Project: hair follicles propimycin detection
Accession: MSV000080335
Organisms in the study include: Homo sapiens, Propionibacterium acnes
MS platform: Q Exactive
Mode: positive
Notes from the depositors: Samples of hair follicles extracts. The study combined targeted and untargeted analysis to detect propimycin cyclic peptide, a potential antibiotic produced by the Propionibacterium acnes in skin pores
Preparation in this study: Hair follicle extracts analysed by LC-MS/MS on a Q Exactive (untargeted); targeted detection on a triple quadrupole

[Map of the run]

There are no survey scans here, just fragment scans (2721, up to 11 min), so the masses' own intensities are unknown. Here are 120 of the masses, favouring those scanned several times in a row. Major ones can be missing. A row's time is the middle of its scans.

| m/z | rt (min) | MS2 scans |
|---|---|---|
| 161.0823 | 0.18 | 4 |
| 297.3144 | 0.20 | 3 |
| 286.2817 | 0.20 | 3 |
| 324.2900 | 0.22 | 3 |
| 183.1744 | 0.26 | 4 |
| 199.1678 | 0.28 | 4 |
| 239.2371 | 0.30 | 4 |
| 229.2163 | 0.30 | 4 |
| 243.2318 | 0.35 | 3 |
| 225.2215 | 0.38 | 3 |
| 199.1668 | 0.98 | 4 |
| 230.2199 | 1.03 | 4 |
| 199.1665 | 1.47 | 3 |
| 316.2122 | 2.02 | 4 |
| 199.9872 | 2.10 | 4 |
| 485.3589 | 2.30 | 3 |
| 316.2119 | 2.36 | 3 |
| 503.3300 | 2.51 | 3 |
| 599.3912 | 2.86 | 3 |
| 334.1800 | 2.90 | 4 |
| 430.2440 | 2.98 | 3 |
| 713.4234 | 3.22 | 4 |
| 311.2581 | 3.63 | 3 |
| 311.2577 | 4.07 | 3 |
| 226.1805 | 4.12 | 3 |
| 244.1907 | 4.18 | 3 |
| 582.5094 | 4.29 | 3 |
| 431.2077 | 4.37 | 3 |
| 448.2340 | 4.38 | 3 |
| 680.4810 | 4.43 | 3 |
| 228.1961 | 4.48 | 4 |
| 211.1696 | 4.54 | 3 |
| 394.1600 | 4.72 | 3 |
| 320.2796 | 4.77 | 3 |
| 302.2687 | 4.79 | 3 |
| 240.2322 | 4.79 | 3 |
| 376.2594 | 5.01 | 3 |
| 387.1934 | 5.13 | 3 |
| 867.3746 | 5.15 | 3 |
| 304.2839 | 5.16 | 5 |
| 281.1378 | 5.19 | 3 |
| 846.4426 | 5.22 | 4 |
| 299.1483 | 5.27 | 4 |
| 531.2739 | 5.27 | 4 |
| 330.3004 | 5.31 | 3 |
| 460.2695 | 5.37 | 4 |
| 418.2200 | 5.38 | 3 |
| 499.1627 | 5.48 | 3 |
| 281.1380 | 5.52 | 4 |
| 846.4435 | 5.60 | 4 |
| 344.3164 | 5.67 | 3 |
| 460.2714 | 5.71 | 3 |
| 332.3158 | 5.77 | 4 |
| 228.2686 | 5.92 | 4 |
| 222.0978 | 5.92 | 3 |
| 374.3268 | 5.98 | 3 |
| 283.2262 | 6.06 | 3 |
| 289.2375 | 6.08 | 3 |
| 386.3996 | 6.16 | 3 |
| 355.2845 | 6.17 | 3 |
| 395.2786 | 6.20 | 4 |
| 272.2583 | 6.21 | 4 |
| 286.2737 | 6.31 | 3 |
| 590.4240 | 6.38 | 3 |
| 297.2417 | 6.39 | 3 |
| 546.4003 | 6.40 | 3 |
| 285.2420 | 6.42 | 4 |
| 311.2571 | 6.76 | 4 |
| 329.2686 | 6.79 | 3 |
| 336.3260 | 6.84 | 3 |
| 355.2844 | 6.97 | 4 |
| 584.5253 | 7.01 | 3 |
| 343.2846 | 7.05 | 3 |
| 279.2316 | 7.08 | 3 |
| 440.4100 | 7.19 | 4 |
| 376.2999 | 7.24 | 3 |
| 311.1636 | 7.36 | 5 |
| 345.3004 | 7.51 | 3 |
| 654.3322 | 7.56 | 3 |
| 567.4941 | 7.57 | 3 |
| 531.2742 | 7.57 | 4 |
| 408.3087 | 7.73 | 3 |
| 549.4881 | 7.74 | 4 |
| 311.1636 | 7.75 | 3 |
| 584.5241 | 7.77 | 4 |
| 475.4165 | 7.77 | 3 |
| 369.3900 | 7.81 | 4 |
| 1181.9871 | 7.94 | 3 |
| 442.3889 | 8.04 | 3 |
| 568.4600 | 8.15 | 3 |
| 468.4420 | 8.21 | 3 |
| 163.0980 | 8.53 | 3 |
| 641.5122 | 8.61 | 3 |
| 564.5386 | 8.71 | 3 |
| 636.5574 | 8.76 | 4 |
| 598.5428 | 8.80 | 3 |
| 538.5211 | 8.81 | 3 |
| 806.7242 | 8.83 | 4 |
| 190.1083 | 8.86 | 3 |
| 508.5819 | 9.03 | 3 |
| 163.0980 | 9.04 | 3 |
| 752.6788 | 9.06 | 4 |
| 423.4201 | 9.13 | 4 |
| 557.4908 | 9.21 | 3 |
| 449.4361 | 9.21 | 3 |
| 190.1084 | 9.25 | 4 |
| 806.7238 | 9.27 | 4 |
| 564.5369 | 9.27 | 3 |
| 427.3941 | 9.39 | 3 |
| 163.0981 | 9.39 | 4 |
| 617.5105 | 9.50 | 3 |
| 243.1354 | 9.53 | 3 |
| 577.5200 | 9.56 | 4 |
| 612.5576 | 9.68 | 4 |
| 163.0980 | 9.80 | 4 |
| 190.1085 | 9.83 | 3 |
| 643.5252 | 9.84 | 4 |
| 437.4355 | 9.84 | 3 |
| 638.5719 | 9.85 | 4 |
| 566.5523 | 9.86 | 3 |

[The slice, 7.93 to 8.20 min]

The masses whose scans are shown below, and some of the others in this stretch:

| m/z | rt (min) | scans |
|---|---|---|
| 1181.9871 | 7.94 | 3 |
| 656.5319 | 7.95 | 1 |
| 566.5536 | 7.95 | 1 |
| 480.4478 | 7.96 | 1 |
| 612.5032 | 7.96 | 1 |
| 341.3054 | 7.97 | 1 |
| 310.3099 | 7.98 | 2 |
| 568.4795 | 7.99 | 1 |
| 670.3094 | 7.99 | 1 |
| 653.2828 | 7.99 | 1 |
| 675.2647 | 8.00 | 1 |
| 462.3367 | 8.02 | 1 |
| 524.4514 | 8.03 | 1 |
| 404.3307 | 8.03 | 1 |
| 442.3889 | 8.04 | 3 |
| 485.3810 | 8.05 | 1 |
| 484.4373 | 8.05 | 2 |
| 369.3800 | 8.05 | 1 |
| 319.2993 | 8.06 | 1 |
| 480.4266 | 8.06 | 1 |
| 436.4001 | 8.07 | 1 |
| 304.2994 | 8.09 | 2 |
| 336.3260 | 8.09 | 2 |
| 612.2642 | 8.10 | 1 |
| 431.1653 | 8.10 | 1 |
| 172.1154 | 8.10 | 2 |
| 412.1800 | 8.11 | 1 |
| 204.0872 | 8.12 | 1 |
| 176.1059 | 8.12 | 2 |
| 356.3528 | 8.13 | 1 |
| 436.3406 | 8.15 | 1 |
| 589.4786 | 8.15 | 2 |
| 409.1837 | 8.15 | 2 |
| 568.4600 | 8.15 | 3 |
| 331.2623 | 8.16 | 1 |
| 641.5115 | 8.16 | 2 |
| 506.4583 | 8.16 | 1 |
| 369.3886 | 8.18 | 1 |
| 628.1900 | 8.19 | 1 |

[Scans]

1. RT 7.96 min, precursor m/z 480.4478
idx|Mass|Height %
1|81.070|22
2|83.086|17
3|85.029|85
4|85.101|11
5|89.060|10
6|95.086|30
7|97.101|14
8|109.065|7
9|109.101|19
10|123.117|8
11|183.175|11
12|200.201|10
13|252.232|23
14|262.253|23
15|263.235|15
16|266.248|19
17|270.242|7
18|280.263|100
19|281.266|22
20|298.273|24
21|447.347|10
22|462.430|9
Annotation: Low-mass fragments fit 109.101 C8H13+, 97.101 C7H13+, 95.086 C7H11+, 89.060 C4H9O2+, 85.101 C6H13+, 85.029 C4H5O2+, 83.086 C6H11+, 81.070 C6H9+. No confident formula. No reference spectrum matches.

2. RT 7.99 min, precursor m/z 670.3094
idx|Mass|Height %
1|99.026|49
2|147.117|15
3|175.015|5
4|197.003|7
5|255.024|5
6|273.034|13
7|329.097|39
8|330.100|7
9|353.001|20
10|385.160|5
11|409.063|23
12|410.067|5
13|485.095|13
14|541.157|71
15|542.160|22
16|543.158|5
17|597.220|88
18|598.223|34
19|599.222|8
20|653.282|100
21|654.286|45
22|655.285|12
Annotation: Neutral losses: NH3 to 653.282. Low-mass fragments fit 147.117 C11H15+. No confident formula. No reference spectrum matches.

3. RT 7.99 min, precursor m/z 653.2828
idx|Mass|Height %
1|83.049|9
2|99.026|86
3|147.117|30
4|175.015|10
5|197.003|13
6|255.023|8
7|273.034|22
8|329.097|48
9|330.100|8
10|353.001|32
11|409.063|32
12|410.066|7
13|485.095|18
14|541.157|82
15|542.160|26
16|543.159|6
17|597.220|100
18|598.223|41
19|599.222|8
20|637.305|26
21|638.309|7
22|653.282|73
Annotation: Neutral losses: C4H8 to 597.220. Low-mass fragments fit 147.117 C11H15+, 83.049 C5H7O+. No confident formula. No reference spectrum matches.

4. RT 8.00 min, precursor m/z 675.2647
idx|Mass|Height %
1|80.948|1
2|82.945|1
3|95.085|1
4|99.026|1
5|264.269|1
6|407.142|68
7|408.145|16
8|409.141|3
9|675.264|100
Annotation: Ion formula probably C33H50KO8P2+. This ion alone may not settle the call.

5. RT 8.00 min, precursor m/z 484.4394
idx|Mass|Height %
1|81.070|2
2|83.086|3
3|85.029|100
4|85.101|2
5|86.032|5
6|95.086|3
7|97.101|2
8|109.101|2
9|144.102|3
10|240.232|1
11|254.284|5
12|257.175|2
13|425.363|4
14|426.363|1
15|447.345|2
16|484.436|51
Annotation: Ion formula C29H58NO4+; adduct and structure open. Class: Fatty Acyls.
Peaks: m/z 484.436 C29H58NO4+ (precursor) | m/z 254.284 C17H36N+ | m/z 85.029 C4H5O2+

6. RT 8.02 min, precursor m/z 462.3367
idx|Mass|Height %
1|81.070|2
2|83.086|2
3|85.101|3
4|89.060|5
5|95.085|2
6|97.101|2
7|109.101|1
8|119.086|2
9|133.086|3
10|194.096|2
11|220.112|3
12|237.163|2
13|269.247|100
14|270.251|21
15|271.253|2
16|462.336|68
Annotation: Ion formula C31H44NO2+; adduct and structure open.
Ranked candidates for C31H40O2 [M+NH4]+: Menaquinone-4, CC(C)=CCCC(C)=CCCC(C)=CCCC(C)=CCC1=C(C)C(=O)c2ccccc2C1=O, p=0.14 | something else, p=0.86
Peaks: m/z 462.336 C31H44NO2+ (precursor) | m/z 269.247 C17H33O2+

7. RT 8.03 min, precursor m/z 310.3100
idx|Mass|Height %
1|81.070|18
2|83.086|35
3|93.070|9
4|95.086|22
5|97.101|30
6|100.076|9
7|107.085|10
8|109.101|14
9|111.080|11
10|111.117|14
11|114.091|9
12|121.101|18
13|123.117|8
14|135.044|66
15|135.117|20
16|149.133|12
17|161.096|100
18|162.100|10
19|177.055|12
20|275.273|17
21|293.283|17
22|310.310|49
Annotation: Ion formula probably C20H40NO+.
Peaks: m/z 310.310 C20H40NO+ (precursor) | m/z 293.283 C20H37O+ (loss of NH3) | m/z 275.273 C20H35+ (loss of H2O + NH3) | m/z 114.091 C6H12NO+ | m/z 111.117 C8H15+ | m/z 111.080 C7H11O+ | m/z 109.101 C8H13+ | m/z 107.085 C8H11+ | m/z 100.076 C5H10NO+ | m/z 97.101 C7H13+ | m/z 95.086 C7H11+ | m/z 93.070 C7H9+ | m/z 83.086 C6H11+ | m/z 81.070 C6H9+

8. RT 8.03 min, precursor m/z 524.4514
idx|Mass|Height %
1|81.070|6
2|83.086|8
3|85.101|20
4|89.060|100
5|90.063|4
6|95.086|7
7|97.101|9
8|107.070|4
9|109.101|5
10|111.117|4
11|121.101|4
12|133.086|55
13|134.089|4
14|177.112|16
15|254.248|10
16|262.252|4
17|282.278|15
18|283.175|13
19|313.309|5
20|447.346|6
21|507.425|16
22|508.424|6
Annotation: Tentatively CCCCCCCCCCCCCCCCOCCOCCOCCOCCOCCOCCO or a related isomer (C28H58O7, [M+NH4]+). Class: Organooxygen compounds.
Peaks: m/z 508.424 C27H58NO7+ (loss of CH4) | m/z 507.425 C28H59O7+ (loss of NH3) | m/z 283.175 C12H27O7+ | m/z 282.278 C18H36NO+ | m/z 262.252 C18H32N+ | m/z 254.248 C16H32NO+ | m/z 111.117 C8H15+ | m/z 109.101 C8H13+ | m/z 97.101 C7H13+ | m/z 95.086 C7H11+ | m/z 85.101 C6H13+ | m/z 83.086 C6H11+ | m/z 81.070 C6H9+

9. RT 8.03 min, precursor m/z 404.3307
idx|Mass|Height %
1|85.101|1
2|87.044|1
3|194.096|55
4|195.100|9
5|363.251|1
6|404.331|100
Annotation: Candidate ion formulas, none certain: C29H42N+ 0.41. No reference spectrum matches.

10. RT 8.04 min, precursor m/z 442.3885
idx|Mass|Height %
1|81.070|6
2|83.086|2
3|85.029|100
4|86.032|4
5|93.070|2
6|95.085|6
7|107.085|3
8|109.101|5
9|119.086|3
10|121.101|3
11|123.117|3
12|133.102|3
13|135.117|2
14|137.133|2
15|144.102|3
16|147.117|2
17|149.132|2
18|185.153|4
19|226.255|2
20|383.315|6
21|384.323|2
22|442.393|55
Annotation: [M+H]+ of CAR 19:0, C26H51NO4 (rule-based lipid annotation).
Peaks: m/z 442.393 C26H52NO4+ (precursor) | m/z 383.315 C23H43O4+ (loss of C3H9N) | m/z 109.101 C8H13+ | m/z 95.085 C7H11+ | m/z 85.029 C4H5O2+ | m/z 81.070 C6H9+

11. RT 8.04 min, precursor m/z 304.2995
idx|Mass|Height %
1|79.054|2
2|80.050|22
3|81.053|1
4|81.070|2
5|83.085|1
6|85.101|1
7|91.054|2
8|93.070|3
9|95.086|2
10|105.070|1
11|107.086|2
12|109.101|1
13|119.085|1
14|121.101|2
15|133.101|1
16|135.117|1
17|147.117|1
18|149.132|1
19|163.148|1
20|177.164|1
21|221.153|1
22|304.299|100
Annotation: [M]+ of C21H38N; probably Cetylpyridinium, CCCCCCCCCCCCCCCC[n+]1ccccc1 or a near isomer. Class: Pyridines and derivatives.
Peaks: m/z 304.299 C21H38N+ (precursor) | m/z 119.085 C9H11+ | m/z 107.086 C8H11+ | m/z 105.070 C8H9+ | m/z 95.086 C7H11+ | m/z 93.070 C7H9+ | m/z 91.054 C7H7+ | m/z 81.070 C6H9+ | m/z 80.050 C5H6N+ | m/z 79.054 C6H7+

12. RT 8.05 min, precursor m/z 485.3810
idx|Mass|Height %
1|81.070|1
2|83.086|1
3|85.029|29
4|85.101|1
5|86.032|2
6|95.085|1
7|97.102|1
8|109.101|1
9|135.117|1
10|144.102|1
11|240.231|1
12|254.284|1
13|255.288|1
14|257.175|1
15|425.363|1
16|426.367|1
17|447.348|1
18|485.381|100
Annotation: Ion C26H54NaO6+, likely [M+Na]+ of C26H54O6; structure open. Class: Organooxygen compounds. This ion alone may not settle the call.
Peaks: m/z 485.381 C26H54NaO6+ (precursor) | m/z 85.029 C4H5O2+

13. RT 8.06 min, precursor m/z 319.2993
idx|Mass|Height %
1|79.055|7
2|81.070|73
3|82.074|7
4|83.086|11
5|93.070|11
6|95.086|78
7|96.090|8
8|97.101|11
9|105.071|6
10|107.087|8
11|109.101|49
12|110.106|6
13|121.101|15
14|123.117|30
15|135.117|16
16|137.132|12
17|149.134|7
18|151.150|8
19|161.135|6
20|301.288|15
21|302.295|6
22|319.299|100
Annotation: Ion C22H39O+, likely [M+H-H2O]+ of C22H40O2; structure open. Class: Fatty Acyls.
Peaks: m/z 319.299 C22H39O+ (precursor) | m/z 301.288 C22H37+ (loss of H2O) | m/z 137.132 C10H17+ | m/z 109.101 C8H13+ | m/z 97.101 C7H13+ | m/z 95.086 C7H11+ | m/z 93.070 C7H9+ | m/z 83.086 C6H11+ | m/z 81.070 C6H9+ | m/z 79.055 C6H7+

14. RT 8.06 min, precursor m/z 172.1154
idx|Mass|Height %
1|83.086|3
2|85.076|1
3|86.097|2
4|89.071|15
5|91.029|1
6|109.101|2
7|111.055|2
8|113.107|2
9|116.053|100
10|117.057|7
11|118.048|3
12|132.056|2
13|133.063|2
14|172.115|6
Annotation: Ion C9H18NS+, likely [M+H]+ of C9H17NS; structure open.
Peaks: m/z 172.115 C9H18NS+ (precursor) | m/z 116.053 C5H10NS+ (loss of C4H8)

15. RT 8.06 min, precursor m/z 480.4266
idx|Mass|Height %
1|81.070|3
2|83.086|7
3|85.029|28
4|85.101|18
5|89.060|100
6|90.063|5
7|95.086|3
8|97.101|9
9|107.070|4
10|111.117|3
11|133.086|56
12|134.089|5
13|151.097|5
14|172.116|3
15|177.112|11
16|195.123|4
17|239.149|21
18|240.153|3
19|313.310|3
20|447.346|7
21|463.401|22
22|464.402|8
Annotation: Elutes with scan 12, and the two masses fit one molecule, C26H54O6, as [M+Na]+ there and [M+NH4]+ here. That would make the ion C26H58NO6+.
Ranked candidates for C26H54O6 [M+NH4]+: 2-[2-[2-[2-(2-hexadecoxyethoxy)ethoxy]ethoxy]ethoxy]ethanol, CCCCCCCCCCCCCCCCOCCOCCOCCOCCOCCO, p=0.48 | something else, p=0.52
Peaks: m/z 463.401 C26H55O6+ (loss of NH3) | m/z 239.149 C10H23O6+ | m/z 151.097 C6H15O4+ | m/z 97.101 C7H13+ | m/z 85.101 C6H13+ | m/z 85.029 C4H5O2+ | m/z 83.086 C6H11+

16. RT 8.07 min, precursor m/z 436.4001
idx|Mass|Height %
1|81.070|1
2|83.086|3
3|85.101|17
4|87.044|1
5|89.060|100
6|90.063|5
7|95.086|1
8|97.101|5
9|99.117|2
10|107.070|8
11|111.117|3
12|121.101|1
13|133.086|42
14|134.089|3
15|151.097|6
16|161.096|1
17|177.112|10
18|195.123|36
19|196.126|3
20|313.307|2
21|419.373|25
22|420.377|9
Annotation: [M+NH4]+ of C24H50O5; probably 2-[2-[2-(2-hexadecoxyethoxy)ethoxy]ethoxy]ethanol, CCCCCCCCCCCCCCCCOCCOCCOCCOCCO or a near isomer. Class: Organooxygen compounds.
Peaks: m/z 419.373 C24H51O5+ (loss of NH3) | m/z 195.123 C8H19O5+ | m/z 151.097 C6H15O4+ | m/z 107.070 C4H11O3+ | m/z 97.101 C7H13+ | m/z 85.101 C6H13+

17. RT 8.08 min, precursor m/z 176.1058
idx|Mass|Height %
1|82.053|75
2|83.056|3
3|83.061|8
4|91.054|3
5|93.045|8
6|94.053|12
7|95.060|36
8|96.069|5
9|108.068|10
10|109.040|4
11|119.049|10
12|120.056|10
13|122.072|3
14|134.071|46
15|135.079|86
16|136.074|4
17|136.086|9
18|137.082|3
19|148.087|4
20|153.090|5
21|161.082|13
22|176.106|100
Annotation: Low-mass fragments fit 134.071 C7H8N3+, 120.056 C6H6N3+. No confident formula. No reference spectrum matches.

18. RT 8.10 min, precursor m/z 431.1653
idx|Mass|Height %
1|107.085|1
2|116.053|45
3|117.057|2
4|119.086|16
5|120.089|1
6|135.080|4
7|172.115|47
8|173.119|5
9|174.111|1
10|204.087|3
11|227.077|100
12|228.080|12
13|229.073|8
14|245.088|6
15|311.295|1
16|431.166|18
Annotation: Low-mass fragments fit 119.086 C9H11+. Candidate ion formulas, none certain: C22H27N2O5S+ 0.10. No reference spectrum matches.

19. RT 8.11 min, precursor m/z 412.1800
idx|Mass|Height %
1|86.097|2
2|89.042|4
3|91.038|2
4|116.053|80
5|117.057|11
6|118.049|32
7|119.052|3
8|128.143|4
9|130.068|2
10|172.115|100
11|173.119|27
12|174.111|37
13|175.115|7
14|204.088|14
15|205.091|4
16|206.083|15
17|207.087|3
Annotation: No confident formula. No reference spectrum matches.

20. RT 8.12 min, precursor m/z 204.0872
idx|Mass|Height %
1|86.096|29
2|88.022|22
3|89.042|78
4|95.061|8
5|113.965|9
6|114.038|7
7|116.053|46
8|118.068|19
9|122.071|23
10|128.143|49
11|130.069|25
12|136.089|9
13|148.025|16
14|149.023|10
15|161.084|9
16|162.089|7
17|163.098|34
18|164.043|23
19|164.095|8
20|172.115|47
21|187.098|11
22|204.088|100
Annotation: Neutral losses: C4H8 to 148.025. Candidate ion formulas, none certain: C9H18NS2+ 0.54. If right, neutral C9H17NS2, [M+H]+. Assuming C9H18NS2+: peaks explained: 172.115 C9H18NS+, 148.025 C5H10NS2+, 130.069 C6H12NS+, 128.143 C8H18N+, 118.068 C5H12NS+, 116.053 C5H10NS+, 114.038 C5H8NS+, 89.042 C4H9S+, 88.022 C3H6NS+, 86.096 C5H12N+. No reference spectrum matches.

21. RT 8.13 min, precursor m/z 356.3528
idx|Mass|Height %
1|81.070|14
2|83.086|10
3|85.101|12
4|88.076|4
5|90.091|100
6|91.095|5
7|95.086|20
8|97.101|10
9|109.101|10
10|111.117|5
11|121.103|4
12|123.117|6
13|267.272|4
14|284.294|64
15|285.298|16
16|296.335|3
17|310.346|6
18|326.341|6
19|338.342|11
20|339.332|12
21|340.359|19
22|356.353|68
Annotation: Ion C22H46NO2+, likely [M+H]+ of C22H45NO2; structure open.
Peaks: m/z 356.353 C22H46NO2+ (precursor) | m/z 338.342 C22H44NO+ (loss of H2O) | m/z 326.341 C21H44NO+ (loss of CH2O) | m/z 310.346 C21H44N+ (loss of CH2O2) | m/z 284.294 C18H38NO+ (loss of C4H8O) | m/z 111.117 C8H15+ | m/z 109.101 C8H13+ | m/z 97.101 C7H13+ | m/z 95.086 C7H11+ | m/z 90.091 C4H12NO+ | m/z 88.076 C4H10NO+ | m/z 85.101 C6H13+ | m/z 83.086 C6H11+ | m/z 81.070 C6H9+

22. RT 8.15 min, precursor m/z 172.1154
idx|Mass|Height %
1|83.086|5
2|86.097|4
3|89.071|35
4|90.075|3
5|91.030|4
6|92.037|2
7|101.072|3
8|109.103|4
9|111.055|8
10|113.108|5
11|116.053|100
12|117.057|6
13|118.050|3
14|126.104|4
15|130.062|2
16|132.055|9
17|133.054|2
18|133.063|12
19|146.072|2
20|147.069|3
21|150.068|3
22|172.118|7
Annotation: Ion formula probably C9H18NS+.
Peaks: m/z 116.053 C5H10NS+ (loss of C4H8) | m/z 86.097 C5H12N+ (loss of C4H6S) | m/z 83.086 C6H11+ (loss of C3H7NS)

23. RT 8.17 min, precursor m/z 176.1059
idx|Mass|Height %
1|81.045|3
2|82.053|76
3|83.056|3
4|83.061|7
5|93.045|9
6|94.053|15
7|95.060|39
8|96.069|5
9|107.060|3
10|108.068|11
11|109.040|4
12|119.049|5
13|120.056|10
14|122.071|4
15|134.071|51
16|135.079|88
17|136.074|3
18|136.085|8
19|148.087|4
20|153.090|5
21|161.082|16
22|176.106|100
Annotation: Ion formula probably C11H14NO+. The call may need more than this one scan.

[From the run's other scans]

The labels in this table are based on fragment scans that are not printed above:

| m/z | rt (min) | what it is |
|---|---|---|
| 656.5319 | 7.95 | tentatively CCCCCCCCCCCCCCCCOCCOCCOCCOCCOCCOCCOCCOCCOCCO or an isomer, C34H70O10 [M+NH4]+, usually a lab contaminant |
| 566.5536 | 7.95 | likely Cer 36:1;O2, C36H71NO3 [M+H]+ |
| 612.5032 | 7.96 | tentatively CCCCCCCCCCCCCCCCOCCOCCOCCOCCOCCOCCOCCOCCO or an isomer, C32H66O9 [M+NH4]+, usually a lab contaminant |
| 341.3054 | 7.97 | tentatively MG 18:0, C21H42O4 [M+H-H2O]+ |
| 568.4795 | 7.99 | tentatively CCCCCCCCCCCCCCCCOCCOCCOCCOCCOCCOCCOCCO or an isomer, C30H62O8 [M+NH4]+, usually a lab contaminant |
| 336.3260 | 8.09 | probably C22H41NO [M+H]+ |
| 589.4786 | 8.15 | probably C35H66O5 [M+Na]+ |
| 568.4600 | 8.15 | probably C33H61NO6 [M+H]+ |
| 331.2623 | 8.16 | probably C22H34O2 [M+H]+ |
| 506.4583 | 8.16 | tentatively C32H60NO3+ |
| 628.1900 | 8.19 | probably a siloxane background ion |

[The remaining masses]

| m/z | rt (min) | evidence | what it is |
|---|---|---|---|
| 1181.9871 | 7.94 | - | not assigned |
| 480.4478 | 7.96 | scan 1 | not assigned |
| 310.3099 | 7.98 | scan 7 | tentatively C20H40NO+ |
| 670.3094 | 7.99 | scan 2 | not assigned |
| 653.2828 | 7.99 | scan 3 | not assigned |
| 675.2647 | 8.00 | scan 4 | tentatively C33H50KO8P2+ |
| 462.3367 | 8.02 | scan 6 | C31H44NO2+ |
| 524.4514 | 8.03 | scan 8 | tentatively CCCCCCCCCCCCCCCCOCCOCCOCCOCCOCCOCCO or an isomer, C28H58O7 [M+NH4]+, usually a lab contaminant |
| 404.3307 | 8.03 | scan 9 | not assigned |
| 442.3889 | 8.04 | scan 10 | CAR 19:0, C26H51NO4 [M+H]+ |
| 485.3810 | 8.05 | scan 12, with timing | probably [M+Na]+ of the molecule that gives 480.4266 (C26H54O6) |
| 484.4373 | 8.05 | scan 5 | C29H58NO4+ |
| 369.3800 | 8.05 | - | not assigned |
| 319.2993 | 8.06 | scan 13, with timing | probably [M+H-NH3]+ of the molecule that gives 336.3260 (C22H41NO) |
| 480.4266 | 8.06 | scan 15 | probably C26H54O6 [M+NH4]+ |
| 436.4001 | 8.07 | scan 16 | likely 2-[2-[2-(2-hexadecoxyethoxy)ethoxy]ethoxy]ethanol or an isomer, C24H50O5 [M+NH4]+, usually a lab contaminant |
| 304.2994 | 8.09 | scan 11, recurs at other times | likely Cetylpyridinium or an isomer, C21H38N [M]+, usually a lab contaminant (perhaps background, or a peak's tail) |
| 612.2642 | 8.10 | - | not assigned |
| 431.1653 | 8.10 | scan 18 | not assigned |
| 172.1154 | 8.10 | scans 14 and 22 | probably C9H17NS [M+H]+ |
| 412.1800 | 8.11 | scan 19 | not assigned |
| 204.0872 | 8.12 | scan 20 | not assigned |
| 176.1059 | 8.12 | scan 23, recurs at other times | tentatively C11H14NO+ (perhaps background, or a peak's tail) |
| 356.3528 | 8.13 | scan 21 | probably C22H45NO2 [M+H]+ |
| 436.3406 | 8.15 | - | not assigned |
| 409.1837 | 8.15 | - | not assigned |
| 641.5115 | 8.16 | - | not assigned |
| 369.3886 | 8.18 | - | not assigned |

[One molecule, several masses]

- At 8.06 min, 2 masses probably come from one molecule, C26H54O6: 480.4266 [M+NH4]+ and 485.3810 [M+Na]+.
- At 8.09 min, 2 masses probably come from one molecule, C22H41NO: 336.3260 [M+H]+ and 319.2993 [M+H-NH3]+.